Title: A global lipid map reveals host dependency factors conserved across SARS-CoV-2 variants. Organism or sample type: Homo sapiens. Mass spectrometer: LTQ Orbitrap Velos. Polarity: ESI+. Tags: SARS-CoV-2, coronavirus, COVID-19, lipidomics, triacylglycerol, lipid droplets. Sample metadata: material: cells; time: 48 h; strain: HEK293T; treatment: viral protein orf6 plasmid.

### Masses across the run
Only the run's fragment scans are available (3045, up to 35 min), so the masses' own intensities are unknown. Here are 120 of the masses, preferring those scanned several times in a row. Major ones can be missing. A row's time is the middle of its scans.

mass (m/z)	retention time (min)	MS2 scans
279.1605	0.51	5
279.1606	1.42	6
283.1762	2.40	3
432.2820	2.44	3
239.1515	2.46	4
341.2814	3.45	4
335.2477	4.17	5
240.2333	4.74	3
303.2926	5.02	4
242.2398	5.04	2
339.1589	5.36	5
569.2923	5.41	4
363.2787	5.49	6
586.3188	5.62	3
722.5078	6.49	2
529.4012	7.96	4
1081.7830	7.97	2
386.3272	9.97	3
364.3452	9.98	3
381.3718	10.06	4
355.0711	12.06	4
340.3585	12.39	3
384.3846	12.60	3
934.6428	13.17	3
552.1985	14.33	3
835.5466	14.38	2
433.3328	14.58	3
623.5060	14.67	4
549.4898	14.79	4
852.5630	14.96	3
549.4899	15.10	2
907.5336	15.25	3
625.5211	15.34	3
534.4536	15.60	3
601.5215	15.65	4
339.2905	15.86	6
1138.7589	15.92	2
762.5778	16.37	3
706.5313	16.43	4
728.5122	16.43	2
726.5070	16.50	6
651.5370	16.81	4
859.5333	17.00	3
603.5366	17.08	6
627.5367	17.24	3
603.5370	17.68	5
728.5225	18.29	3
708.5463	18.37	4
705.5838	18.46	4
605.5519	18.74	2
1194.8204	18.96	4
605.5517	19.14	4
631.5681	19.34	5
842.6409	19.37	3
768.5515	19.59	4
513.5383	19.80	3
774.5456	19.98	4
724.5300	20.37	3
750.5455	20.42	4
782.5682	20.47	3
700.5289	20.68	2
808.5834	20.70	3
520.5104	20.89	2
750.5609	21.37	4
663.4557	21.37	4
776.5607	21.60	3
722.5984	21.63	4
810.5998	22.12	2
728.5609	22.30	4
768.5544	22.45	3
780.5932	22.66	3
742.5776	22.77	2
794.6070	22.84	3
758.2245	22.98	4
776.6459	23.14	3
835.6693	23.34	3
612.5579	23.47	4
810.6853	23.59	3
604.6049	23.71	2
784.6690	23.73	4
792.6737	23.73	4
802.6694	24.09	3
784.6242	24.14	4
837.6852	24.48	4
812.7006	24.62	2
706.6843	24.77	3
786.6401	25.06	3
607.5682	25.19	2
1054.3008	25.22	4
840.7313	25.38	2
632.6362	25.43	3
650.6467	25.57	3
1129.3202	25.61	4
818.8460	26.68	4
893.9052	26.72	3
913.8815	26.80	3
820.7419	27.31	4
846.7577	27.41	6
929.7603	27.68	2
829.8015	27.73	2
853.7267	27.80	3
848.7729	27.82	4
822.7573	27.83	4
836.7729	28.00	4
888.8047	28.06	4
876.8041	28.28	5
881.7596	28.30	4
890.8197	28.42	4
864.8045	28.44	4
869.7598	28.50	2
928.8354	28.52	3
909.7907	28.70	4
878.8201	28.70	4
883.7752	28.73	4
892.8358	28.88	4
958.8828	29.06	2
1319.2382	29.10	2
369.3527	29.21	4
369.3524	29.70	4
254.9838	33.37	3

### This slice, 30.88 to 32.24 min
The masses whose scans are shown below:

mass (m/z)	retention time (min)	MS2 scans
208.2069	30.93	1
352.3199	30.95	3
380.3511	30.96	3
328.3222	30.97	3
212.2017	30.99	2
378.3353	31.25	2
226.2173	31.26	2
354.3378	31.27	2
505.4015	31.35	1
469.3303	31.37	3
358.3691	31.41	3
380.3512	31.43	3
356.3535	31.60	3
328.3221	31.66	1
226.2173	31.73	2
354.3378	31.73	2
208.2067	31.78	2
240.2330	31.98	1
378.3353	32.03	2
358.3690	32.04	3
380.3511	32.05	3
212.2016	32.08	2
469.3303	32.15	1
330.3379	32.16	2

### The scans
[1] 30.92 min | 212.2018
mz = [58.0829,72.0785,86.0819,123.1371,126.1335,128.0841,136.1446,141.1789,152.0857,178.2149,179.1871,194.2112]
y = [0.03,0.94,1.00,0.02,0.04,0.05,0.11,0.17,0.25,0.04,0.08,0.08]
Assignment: Best ion formula, uncertain: C13H26NO+. A better scan would help confirm this. Much of the strong signal is not assigned to this ion.

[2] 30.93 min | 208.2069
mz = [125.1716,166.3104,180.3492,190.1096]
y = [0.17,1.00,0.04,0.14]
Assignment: Best ion formula, uncertain: C14H26N+. A better scan would help confirm this. Much of the strong signal is not assigned to this ion.

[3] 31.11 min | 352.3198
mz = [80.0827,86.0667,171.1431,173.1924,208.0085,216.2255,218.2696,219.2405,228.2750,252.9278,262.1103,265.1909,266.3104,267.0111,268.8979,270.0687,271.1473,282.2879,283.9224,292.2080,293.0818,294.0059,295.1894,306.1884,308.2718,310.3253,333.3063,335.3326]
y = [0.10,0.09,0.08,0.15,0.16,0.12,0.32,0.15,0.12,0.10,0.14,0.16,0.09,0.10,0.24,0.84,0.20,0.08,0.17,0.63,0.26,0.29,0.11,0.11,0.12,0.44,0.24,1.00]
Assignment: Best ion formula, uncertain: C20H43NNaO2+. This ion alone may not settle the call. Much of the strong signal is not assigned to this ion.

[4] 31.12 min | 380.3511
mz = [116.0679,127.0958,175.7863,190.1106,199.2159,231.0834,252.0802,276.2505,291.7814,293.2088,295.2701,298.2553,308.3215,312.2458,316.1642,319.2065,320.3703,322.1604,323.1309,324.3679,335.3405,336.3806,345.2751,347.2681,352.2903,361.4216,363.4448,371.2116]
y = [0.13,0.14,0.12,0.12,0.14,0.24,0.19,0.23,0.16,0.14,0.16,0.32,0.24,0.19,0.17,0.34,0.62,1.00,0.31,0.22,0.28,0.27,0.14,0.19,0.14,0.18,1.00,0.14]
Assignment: Best ion formula, uncertain: C22H47NNaO2+. This ion alone may not settle the call.

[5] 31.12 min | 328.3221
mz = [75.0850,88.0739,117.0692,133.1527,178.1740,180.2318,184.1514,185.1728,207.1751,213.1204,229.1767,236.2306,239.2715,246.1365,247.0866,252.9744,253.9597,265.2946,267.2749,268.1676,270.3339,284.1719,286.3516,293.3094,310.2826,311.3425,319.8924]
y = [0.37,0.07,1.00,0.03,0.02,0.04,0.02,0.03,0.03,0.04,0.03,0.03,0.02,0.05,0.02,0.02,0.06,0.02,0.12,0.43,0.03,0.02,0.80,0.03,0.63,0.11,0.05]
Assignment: Best ion formula, uncertain: C20H42NO2+. Much of the strong signal is not assigned to this ion.

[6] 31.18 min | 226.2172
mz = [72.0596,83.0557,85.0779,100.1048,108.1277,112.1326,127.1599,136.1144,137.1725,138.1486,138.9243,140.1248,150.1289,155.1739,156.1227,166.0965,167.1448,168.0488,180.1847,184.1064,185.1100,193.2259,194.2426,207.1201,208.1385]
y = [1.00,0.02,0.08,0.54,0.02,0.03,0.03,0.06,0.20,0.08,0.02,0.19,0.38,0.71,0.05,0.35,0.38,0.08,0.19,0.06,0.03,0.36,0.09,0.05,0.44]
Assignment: Best ion formula, uncertain: C14H28NO+. A better scan would help confirm this. Much of the strong signal is not assigned to this ion.

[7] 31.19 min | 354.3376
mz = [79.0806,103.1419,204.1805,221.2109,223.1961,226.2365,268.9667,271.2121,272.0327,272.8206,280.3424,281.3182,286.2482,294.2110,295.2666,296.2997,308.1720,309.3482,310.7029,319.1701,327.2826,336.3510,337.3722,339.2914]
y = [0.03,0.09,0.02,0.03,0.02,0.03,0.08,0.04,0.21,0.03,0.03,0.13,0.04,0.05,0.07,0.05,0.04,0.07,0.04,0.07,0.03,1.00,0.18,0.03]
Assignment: Best ion formula, uncertain: C22H44NO2+. A better scan would help confirm this. Much of the strong signal is not assigned to this ion.

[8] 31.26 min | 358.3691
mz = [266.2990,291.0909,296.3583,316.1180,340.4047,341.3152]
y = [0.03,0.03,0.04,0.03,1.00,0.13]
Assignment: Best ion formula, uncertain: C22H48NO2+.

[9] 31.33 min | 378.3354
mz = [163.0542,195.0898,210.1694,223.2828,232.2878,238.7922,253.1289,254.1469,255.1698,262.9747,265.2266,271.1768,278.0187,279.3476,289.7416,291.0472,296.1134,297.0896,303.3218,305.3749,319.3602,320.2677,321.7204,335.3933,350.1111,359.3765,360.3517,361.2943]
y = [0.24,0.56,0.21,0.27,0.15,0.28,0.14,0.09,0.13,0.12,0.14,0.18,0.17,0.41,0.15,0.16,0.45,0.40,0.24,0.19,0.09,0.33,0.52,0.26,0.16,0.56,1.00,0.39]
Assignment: Composition C22H45NNaO2+; not identified further. This ion alone may not settle the call. Much of the strong signal is not assigned to this ion.

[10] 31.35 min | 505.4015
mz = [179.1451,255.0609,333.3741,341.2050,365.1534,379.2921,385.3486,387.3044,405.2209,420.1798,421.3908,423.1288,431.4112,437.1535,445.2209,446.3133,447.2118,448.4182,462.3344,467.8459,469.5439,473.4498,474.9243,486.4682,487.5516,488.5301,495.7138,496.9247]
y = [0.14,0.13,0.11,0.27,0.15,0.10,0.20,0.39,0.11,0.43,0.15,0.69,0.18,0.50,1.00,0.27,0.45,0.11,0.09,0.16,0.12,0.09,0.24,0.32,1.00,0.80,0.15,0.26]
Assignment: Best ion formula, uncertain: C30H53N2O4+. A better scan would help confirm this. Much of the strong signal is not assigned to this ion.

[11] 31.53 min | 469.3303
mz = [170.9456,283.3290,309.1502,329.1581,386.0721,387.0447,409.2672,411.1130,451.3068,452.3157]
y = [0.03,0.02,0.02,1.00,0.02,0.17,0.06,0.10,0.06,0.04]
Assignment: Best ion formula, uncertain: C28H46NaO4+. A better scan would help confirm this. Much of the strong signal is not assigned to this ion.

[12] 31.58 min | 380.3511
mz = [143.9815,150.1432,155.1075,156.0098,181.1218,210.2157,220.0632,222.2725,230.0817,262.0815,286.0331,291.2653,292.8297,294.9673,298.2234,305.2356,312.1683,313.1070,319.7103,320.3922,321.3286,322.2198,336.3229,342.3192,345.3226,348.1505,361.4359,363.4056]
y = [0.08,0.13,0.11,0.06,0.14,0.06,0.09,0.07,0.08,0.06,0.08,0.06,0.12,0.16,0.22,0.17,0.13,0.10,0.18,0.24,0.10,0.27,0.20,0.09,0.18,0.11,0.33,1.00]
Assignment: Best ion formula, uncertain: C22H47NNaO2+. This ion alone may not settle the call. Much of the strong signal is not assigned to this ion.

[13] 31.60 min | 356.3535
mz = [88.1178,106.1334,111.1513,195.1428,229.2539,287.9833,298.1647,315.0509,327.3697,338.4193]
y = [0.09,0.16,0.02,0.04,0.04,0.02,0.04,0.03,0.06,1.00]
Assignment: Composition C22H46NO2+; not identified further. Much of the strong signal is not assigned to this ion.

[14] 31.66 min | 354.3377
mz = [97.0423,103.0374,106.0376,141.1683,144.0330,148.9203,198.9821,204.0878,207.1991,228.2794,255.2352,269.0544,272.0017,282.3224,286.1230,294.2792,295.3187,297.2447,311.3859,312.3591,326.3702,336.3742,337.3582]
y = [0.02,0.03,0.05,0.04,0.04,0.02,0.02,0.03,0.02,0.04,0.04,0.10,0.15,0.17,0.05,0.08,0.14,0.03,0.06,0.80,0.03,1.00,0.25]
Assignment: Best ion formula, uncertain: C22H44NO2+. Much of the strong signal is not assigned to this ion.

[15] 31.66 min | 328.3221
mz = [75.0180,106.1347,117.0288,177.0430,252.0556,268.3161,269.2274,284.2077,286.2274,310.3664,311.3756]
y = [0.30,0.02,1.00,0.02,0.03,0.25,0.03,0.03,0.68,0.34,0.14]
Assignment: Best ion formula, uncertain: C20H42NO2+. Much of the strong signal is not assigned to this ion.

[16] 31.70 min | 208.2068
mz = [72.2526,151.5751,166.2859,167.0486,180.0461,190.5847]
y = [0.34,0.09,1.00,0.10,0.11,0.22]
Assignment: Best ion formula, uncertain: C14H26N+. A better scan would help confirm this. Much of the strong signal is not assigned to this ion.

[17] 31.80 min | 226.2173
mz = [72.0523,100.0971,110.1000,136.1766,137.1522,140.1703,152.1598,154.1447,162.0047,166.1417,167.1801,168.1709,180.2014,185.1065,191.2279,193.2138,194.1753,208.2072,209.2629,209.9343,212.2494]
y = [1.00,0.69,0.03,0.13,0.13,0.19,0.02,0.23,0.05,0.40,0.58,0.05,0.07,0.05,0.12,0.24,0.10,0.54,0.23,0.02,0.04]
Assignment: Best ion formula, uncertain: C14H28NO+. A better scan would help confirm this. Much of the strong signal is not assigned to this ion.

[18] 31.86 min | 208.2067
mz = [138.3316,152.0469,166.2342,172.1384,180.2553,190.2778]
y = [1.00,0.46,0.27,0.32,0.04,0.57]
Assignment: Best ion formula, uncertain: C14H26N+. A better scan would help confirm this. Much of the strong signal is not assigned to this ion.

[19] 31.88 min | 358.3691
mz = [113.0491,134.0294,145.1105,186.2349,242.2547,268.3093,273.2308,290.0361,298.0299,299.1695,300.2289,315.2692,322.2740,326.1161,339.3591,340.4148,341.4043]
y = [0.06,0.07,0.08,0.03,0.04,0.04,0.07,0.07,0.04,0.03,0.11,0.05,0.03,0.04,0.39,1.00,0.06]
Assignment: Best ion formula, uncertain: C22H48NO2+.

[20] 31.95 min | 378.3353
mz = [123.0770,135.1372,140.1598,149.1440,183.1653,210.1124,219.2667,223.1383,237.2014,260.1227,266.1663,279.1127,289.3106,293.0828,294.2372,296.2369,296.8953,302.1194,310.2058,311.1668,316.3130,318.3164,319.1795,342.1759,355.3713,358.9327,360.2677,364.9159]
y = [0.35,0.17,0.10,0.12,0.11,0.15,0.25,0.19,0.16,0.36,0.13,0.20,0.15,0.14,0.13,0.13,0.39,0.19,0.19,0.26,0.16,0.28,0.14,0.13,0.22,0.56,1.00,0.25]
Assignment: Best ion formula, uncertain: C22H45NNaO2+. This ion alone may not settle the call. Much of the strong signal is not assigned to this ion.

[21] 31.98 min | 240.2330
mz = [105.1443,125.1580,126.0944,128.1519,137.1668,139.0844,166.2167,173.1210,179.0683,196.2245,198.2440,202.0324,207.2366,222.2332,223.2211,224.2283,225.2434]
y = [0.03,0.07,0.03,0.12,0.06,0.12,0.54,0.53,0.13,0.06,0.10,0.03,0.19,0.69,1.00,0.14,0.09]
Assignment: Best ion formula, uncertain: C15H30NO+. A better scan would help confirm this. Much of the strong signal is not assigned to this ion.

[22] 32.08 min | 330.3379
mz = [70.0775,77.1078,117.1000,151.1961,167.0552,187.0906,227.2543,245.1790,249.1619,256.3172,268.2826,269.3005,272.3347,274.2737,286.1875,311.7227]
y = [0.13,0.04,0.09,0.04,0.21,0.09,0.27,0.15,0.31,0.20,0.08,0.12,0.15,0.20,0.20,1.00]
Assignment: Best ion formula, uncertain: C20H44NO2+. Much of the strong signal is not assigned to this ion.

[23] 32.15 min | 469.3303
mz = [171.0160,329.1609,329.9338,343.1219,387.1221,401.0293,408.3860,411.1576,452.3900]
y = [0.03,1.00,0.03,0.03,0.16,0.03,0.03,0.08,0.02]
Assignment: Best ion formula, uncertain: C28H46NaO4+. A better scan would help confirm this. Much of the strong signal is not assigned to this ion.

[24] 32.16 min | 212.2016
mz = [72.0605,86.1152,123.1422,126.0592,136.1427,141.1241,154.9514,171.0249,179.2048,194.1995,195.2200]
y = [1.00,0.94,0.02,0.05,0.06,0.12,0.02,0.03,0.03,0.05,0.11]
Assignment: Best ion formula, uncertain: C13H26NO+. A better scan would help confirm this. Much of the strong signal is not assigned to this ion.

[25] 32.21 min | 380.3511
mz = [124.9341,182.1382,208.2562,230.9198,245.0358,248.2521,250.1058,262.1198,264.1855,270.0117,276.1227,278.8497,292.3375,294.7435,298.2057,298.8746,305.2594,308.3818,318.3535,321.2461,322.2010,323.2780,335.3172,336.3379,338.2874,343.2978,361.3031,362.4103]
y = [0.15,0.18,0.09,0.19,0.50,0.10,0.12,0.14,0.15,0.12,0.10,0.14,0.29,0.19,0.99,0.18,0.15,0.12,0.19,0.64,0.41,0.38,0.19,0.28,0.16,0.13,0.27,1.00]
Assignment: Best ion formula, uncertain: C22H47NNaO2+. This ion alone may not settle the call. Much of the strong signal is not assigned to this ion.

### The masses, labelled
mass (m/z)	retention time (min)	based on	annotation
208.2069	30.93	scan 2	tentatively C14H26N+ (the spectrum may be mixed)
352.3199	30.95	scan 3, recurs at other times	tentatively C20H43NNaO2+ (the spectrum may be mixed) (perhaps background, or a peak's tail)
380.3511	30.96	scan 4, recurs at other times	tentatively C22H47NNaO2+ (perhaps background, or a peak's tail)
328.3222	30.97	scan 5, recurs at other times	tentatively C20H42NO2+ (the spectrum may be mixed) (perhaps background, or a peak's tail)
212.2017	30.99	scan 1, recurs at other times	tentatively C13H26NO+ (the spectrum may be mixed) (perhaps background, or a peak's tail)
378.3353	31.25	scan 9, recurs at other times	probably C22H45NNaO2+ (the spectrum may be mixed) (perhaps background, or a peak's tail)
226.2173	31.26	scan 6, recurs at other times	tentatively C14H28NO+ (the spectrum may be mixed) (perhaps background, or a peak's tail)
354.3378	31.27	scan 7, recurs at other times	tentatively C22H44NO2+ (the spectrum may be mixed) (perhaps background, or a peak's tail)
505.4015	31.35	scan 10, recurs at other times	tentatively C30H53N2O4+ (the spectrum may be mixed) (perhaps background, or a peak's tail)
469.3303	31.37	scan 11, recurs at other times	tentatively C28H46NaO4+ (the spectrum may be mixed) (perhaps background, or a peak's tail)
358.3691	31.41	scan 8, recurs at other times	tentatively C22H48NO2+ (perhaps background, or a peak's tail)
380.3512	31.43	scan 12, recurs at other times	tentatively C22H47NNaO2+ (the spectrum may be mixed) (perhaps background, or a peak's tail)
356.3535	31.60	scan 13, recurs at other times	probably C22H46NO2+ (the spectrum may be mixed) (perhaps background, or a peak's tail)
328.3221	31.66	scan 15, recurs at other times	tentatively C20H42NO2+ (the spectrum may be mixed) (perhaps background, or a peak's tail)
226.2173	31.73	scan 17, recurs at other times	tentatively C14H28NO+ (the spectrum may be mixed) (perhaps background, or a peak's tail)
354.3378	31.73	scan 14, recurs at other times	tentatively C22H44NO2+ (the spectrum may be mixed) (perhaps background, or a peak's tail)
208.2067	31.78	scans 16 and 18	tentatively C14H26N+ (the spectrum may be mixed)
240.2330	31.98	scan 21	tentatively C15H30NO+ (the spectrum may be mixed)
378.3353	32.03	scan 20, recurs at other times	tentatively C22H45NNaO2+ (the spectrum may be mixed) (perhaps background, or a peak's tail)
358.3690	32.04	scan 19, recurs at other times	tentatively C22H48NO2+ (perhaps background, or a peak's tail)
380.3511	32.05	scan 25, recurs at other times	tentatively C22H47NNaO2+ (the spectrum may be mixed) (perhaps background, or a peak's tail)
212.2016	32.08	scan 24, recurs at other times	tentatively C13H26NO+ (the spectrum may be mixed) (perhaps background, or a peak's tail)
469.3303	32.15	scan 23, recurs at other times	tentatively C28H46NaO4+ (the spectrum may be mixed) (perhaps background, or a peak's tail)
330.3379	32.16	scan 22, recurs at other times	tentatively C20H44NO2+ (the spectrum may be mixed) (perhaps background, or a peak's tail)